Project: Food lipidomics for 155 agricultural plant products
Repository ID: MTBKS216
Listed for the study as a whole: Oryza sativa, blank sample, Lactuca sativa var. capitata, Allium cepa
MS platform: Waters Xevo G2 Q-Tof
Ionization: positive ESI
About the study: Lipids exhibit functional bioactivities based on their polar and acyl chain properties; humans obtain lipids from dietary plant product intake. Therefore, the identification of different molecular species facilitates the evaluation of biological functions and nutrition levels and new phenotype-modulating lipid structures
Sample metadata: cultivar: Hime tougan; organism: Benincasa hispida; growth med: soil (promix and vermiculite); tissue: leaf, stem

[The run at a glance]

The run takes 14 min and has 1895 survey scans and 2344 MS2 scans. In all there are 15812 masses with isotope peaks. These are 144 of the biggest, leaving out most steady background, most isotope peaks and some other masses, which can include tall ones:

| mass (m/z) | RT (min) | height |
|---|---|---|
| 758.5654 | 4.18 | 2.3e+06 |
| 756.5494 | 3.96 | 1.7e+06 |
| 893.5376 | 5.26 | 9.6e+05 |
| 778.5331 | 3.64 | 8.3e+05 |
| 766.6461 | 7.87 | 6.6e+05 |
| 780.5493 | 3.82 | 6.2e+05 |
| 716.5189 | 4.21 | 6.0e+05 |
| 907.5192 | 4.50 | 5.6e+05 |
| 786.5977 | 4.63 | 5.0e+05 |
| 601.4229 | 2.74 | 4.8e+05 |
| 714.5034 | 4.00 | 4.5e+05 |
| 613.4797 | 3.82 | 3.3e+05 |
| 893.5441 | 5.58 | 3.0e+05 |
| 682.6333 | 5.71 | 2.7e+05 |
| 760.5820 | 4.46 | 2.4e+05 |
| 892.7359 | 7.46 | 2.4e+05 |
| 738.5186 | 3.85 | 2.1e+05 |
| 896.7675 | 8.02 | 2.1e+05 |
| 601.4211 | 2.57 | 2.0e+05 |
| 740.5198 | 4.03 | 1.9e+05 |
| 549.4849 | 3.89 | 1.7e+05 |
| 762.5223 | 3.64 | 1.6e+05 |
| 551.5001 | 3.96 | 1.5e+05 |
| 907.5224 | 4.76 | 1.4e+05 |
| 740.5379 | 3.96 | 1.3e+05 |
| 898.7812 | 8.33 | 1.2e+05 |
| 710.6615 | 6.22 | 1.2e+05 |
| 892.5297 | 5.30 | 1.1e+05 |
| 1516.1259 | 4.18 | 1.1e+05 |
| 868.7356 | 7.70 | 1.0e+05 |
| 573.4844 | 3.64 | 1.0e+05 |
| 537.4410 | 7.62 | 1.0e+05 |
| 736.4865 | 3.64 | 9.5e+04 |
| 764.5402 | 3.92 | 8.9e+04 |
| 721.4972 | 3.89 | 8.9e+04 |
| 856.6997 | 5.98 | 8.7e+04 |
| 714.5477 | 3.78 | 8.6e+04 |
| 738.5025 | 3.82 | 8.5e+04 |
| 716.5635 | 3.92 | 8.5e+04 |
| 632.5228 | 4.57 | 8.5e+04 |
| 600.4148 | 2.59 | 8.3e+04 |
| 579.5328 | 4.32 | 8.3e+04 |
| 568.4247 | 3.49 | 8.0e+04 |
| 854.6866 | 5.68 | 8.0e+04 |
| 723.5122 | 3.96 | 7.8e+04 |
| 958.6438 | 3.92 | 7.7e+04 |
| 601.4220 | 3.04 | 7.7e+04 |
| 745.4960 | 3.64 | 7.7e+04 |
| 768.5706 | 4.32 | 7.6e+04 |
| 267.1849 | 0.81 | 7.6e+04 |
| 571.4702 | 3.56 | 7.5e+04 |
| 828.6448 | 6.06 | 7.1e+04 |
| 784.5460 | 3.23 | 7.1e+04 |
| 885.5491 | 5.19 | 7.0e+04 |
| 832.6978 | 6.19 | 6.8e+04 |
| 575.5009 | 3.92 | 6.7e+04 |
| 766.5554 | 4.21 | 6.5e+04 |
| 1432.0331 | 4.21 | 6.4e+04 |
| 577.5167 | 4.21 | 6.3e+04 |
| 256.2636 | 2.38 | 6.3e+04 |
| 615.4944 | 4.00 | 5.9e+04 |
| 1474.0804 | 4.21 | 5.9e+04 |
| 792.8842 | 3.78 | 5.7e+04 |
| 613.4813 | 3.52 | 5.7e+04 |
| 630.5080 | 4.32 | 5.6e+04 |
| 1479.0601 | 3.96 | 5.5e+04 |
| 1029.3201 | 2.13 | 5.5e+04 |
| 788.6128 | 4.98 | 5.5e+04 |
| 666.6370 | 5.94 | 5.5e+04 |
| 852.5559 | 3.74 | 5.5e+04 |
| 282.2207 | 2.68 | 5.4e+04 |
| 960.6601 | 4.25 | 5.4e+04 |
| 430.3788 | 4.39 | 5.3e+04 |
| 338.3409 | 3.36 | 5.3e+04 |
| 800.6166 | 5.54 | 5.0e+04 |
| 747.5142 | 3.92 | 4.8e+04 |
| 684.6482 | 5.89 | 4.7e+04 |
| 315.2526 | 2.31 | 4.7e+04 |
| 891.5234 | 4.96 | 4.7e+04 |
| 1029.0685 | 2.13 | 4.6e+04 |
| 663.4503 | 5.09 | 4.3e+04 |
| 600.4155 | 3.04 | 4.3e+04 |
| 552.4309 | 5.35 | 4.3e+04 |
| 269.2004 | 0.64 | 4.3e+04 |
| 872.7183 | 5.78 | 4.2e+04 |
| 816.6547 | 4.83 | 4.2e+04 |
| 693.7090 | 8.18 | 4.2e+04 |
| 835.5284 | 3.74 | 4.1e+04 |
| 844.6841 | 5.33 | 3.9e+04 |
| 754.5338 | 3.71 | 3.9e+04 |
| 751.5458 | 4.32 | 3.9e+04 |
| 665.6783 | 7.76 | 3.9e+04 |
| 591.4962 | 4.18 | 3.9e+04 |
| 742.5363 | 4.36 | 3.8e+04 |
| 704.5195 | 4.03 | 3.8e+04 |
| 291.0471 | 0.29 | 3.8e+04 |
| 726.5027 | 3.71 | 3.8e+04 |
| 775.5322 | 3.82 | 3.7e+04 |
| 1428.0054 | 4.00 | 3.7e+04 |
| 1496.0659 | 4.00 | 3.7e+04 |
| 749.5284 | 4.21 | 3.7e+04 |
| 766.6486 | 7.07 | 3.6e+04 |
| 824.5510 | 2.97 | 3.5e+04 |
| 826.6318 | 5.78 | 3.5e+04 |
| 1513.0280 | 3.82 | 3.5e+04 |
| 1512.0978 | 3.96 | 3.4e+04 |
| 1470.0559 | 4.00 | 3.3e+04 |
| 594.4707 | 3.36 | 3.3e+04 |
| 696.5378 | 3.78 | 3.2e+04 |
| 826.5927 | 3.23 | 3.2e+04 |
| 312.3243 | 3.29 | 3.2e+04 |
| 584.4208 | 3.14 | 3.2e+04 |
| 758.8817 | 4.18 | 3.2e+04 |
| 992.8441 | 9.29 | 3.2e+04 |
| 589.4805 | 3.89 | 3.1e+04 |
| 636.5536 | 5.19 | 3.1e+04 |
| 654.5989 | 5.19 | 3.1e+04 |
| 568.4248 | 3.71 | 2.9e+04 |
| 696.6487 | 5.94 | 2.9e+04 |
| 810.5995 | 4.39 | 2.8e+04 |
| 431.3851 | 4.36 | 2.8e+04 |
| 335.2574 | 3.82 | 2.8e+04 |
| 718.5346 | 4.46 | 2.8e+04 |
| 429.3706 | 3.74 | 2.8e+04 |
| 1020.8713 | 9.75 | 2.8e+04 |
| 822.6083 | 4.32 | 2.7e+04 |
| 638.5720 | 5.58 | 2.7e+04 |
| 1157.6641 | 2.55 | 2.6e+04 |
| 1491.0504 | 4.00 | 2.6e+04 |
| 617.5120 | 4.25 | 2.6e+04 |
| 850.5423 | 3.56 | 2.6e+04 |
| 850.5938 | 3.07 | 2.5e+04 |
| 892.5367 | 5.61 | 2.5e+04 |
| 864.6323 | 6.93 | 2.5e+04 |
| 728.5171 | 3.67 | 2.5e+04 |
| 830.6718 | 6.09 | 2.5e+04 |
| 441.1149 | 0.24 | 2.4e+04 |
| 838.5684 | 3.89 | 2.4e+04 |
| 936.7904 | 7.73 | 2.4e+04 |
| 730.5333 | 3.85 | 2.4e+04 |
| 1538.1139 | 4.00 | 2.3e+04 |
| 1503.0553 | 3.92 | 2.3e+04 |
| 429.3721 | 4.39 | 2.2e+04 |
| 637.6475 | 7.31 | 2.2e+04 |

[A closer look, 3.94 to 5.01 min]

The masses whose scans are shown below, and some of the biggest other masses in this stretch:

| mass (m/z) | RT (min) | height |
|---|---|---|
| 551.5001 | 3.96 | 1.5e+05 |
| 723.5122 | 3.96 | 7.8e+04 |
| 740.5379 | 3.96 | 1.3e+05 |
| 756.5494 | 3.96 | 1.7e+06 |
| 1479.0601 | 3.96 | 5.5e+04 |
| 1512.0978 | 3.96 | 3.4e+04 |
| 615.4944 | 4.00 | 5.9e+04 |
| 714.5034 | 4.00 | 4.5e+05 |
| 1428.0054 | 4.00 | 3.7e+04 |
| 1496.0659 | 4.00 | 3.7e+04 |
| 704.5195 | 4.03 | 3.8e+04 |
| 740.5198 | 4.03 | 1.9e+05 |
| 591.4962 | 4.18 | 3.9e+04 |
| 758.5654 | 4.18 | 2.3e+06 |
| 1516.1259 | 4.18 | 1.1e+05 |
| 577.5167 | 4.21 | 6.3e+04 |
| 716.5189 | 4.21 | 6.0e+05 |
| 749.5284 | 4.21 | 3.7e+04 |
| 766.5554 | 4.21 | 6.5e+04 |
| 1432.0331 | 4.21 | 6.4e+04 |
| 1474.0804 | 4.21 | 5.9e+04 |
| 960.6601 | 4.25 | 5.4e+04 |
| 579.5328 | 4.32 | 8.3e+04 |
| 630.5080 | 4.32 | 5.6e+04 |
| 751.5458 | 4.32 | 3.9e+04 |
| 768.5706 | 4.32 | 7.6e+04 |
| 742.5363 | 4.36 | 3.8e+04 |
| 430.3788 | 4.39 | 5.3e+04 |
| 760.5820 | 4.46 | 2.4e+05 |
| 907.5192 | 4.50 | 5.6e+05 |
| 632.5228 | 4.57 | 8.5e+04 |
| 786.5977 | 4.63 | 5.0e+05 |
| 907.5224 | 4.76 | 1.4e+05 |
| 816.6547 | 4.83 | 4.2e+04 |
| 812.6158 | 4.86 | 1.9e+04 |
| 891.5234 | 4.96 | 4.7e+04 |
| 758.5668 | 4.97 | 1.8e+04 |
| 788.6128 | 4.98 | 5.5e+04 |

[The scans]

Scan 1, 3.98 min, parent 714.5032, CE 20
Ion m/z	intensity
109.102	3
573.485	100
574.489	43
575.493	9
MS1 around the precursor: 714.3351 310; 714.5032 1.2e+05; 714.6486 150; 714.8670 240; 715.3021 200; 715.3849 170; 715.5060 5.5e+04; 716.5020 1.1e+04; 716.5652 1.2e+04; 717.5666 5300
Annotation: PE 34:3, C39H72NO8P, [M+H]+; phosphatidylethanolamine by its class-specific fragments.
Fragment ions:
- 573.485 = C37H65O4+

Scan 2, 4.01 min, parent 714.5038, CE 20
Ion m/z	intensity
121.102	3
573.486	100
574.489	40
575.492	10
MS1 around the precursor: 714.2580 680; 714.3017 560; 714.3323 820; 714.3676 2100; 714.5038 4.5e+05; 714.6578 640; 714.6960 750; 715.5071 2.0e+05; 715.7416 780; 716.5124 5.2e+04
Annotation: Lipid: PE 34:3 (C39H72NO8P, [M+H]+).
Fragment ions:
- 573.486 = C37H65O4+

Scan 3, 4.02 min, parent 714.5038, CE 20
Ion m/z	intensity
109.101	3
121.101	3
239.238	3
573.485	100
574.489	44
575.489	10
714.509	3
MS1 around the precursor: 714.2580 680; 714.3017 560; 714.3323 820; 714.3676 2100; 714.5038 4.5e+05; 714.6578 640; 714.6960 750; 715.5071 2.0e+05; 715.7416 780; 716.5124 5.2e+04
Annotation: phosphatidylethanolamine; PE 34:3; C39H72NO8P; [M+H]+.
Fragment ions:
- 573.485 = C37H65O4+
- 714.509 = C39H73NO8P+ (precursor)

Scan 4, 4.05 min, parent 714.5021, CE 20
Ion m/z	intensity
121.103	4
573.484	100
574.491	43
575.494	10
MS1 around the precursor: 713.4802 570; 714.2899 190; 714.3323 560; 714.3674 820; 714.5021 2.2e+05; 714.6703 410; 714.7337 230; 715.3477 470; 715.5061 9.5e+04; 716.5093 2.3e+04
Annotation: Lipid: PE 34:3 (C39H72NO8P, [M+H]+).
Fragment ions:
- 573.484 = C37H65O4+

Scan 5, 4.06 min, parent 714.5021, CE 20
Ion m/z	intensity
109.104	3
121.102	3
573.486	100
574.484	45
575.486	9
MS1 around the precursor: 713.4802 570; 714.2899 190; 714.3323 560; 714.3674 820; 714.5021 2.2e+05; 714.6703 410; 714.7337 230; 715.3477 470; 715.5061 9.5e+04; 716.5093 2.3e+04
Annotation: PE 34:3, C39H72NO8P, [M+H]+; phosphatidylethanolamine by its class-specific fragments.
Fragment ions:
- 573.486 = C37H65O4+
- 574.484 = C36H64NO4+

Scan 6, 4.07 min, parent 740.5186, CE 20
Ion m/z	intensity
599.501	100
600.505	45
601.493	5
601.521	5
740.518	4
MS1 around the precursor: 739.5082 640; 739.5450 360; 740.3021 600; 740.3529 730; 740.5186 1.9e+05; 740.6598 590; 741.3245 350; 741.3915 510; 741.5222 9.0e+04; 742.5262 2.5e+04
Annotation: PE 36:4, C41H74NO8P, [M+H]+; phosphatidylethanolamine by its class-specific fragments.
Fragment ions:
- 599.501 = C39H67O4+
- 601.493 = C35H70O5P+
- 601.521 = C39H69O4+
- 740.518 = C41H75NO8P+ (precursor)

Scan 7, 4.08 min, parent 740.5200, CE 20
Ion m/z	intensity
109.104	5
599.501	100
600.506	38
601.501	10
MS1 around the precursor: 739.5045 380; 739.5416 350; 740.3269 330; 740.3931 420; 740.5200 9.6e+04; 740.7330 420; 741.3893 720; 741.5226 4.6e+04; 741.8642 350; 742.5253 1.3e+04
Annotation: [M+H]+ of PE 36:4, C41H74NO8P (rule-based lipid annotation).
Fragment ions:
- 599.501 = C39H67O4+

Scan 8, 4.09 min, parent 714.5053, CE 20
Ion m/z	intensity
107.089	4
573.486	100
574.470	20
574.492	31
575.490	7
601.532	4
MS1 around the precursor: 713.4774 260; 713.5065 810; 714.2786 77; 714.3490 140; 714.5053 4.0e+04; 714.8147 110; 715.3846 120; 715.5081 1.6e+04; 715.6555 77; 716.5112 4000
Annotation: Level 3: PE 34:3 | C39H72NO8P | [M+H]+.
Fragment ions:
- 573.486 = C37H65O4+

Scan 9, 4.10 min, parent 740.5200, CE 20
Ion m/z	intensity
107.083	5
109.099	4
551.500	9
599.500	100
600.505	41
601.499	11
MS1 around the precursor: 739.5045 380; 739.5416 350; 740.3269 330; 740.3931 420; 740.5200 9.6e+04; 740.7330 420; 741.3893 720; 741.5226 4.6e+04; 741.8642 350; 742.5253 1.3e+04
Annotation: phosphatidylethanolamine; PE 36:4; C41H74NO8P; [M+H]+. Sum composition; the individual chains are not resolved.
Fragment ions:
- 551.500 = C35H67O4+
- 599.500 = C39H67O4+

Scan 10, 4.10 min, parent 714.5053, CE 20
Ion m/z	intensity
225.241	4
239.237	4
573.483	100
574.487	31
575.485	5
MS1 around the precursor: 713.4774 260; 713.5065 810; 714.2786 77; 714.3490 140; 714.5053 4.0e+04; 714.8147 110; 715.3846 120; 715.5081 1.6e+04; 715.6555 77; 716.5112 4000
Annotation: [M+H]+ of PE 34:3, C39H72NO8P (rule-based lipid annotation).
Fragment ions:
- 239.237 = C16H31O+

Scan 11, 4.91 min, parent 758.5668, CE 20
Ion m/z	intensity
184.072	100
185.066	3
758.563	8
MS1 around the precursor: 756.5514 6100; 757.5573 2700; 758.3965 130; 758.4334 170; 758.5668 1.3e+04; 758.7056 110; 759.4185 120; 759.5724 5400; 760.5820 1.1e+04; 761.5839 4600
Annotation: Lipid: PC 34:2 (C42H80NO8P, [M+H]+).

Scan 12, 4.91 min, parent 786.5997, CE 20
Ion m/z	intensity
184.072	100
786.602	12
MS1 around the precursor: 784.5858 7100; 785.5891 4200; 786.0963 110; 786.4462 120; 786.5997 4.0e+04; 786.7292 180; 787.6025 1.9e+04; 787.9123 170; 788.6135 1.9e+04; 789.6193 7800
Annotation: Composition C44H85NO8P+; not identified further. Likely class: Glycerophospholipids.
Fragment ions:
- 184.072 = C5H15NO4P+
- 786.602 = C44H85NO8P+ (precursor)

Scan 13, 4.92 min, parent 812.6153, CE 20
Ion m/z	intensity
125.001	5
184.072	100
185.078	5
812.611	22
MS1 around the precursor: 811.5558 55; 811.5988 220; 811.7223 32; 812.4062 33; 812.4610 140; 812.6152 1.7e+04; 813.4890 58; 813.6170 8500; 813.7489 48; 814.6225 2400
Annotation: Level 3: PC 38:3 | C46H86NO8P | [M+H]+.
Fragment ions:
- 125.001 = C2H6O4P+
- 812.611 = C46H87NO8P+ (precursor)

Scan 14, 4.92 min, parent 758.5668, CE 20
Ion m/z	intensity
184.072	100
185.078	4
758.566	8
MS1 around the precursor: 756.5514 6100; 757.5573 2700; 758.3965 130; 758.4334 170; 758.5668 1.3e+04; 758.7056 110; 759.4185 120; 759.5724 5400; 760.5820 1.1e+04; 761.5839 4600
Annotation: PC 34:2, C42H80NO8P, [M+H]+; phosphatidylcholine by its class-specific fragments.

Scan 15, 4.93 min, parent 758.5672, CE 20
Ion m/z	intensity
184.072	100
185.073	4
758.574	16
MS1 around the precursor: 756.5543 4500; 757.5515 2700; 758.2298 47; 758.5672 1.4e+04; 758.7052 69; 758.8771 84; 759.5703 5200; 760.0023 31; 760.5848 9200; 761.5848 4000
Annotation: Likely formula C42H80NO8P ([M+H]+, ion C42H81NO8P+). Likely class: Glycerophospholipids.
Fragment ions:
- 184.072 = C5H15NO4P+
- 758.574 = C42H81NO8P+ (precursor)

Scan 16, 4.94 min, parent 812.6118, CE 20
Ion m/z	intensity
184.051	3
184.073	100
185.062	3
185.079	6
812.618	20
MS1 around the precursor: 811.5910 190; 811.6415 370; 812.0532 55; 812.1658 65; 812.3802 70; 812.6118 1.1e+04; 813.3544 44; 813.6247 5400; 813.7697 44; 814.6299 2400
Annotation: phosphatidylcholine; PC 38:3; C46H86NO8P; [M+H]+.
Fragment ions:
- 184.073 = C5H15NO4P+
- 812.618 = C46H87NO8P+ (precursor)

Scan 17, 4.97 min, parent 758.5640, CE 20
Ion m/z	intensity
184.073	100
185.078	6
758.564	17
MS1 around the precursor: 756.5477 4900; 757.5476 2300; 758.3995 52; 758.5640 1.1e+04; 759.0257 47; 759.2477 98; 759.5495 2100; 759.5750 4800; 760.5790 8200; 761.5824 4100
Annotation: [M+H]+ of PC 34:2, C42H80NO8P (rule-based lipid annotation).
Fragment ions:
- 184.073 = C5H15NO4P+
- 758.564 = C42H81NO8P+ (precursor)

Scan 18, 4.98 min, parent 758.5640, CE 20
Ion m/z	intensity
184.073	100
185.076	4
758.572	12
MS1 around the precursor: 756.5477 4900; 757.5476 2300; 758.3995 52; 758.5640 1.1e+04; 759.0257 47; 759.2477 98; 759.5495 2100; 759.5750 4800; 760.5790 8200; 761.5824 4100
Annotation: Lipid: PC 34:2 (C42H80NO8P, [M+H]+).
Fragment ions:
- 184.073 = C5H15NO4P+
- 758.572 = C42H81NO8P+ (precursor)

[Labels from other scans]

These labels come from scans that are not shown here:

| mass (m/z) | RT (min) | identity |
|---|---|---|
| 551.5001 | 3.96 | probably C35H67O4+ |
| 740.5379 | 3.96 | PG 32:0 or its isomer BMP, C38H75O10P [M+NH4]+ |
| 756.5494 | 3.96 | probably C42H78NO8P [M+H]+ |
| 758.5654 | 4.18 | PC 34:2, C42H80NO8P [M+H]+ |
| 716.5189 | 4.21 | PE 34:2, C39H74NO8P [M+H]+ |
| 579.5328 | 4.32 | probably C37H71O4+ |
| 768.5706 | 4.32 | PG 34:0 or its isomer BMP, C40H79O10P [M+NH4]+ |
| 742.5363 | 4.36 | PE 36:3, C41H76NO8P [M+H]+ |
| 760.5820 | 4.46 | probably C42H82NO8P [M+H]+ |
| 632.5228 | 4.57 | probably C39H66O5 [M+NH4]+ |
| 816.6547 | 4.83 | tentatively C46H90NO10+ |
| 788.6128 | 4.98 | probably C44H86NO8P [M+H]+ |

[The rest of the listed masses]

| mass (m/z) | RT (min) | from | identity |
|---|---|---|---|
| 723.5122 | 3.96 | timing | probably [M+H]+ of the molecule that gives 740.5379 (PG 32:0 or its isomer BMP) |
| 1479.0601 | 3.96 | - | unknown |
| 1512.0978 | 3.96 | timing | probably [2M+H]+ of the molecule that gives 756.5494 (C42H78NO8P) |
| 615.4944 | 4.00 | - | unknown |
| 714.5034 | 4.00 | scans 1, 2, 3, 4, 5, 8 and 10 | PE 34:3, C39H72NO8P [M+H]+ |
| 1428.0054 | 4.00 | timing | probably [2M+H]+ of the molecule that gives 714.5034 (PE 34:3) |
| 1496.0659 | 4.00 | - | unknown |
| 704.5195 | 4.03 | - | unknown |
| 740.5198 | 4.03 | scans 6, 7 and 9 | PE 36:4, C41H74NO8P [M+H]+ |
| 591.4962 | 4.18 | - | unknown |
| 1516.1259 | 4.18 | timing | probably [2M+H]+ of the molecule that gives 758.5654 (PC 34:2) |
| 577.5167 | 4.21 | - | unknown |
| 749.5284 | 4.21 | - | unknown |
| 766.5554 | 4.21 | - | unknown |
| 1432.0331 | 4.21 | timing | probably [2M+H]+ of the molecule that gives 716.5189 (PE 34:2) |
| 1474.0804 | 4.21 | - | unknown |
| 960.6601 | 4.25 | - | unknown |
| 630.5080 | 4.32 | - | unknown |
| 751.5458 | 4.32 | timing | probably [M+H]+ of the molecule that gives 768.5706 (PG 34:0 or its isomer BMP) |
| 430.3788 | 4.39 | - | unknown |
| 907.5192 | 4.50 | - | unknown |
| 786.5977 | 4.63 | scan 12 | C44H85NO8P+ |
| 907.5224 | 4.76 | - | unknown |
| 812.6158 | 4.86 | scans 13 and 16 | PC 38:3, C46H86NO8P [M+H]+ |
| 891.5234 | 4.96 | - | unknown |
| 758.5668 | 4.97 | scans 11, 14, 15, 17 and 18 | PC 34:2, C42H80NO8P [M+H]+ |

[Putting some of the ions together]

- At 3.96 min, 2 masses probably come from one molecule, PG 32:0 or its isomer BMP (C38H75O10P): 740.5379 [M+NH4]+ and 723.5122 [M+H]+.
- At 3.96 min, 2 masses probably come from one molecule, C42H78NO8P: 756.5494 [M+H]+ and 1512.0978 [2M+H]+.
- At 4.00 min, 2 masses probably come from one molecule, PE 34:3 (C39H72NO8P): 714.5034 [M+H]+ and 1428.0054 [2M+H]+.
- At 4.18 min, 2 masses probably come from one molecule, PC 34:2 (C42H80NO8P): 758.5654 [M+H]+ and 1516.1259 [2M+H]+.
- At 4.21 min, 2 masses probably come from one molecule, PE 34:2 (C39H74NO8P): 716.5189 [M+H]+ and 1432.0331 [2M+H]+.
- At 4.32 min, 2 masses probably come from one molecule, PG 34:0 or its isomer BMP (C40H79O10P): 768.5706 [M+NH4]+ and 751.5458 [M+H]+.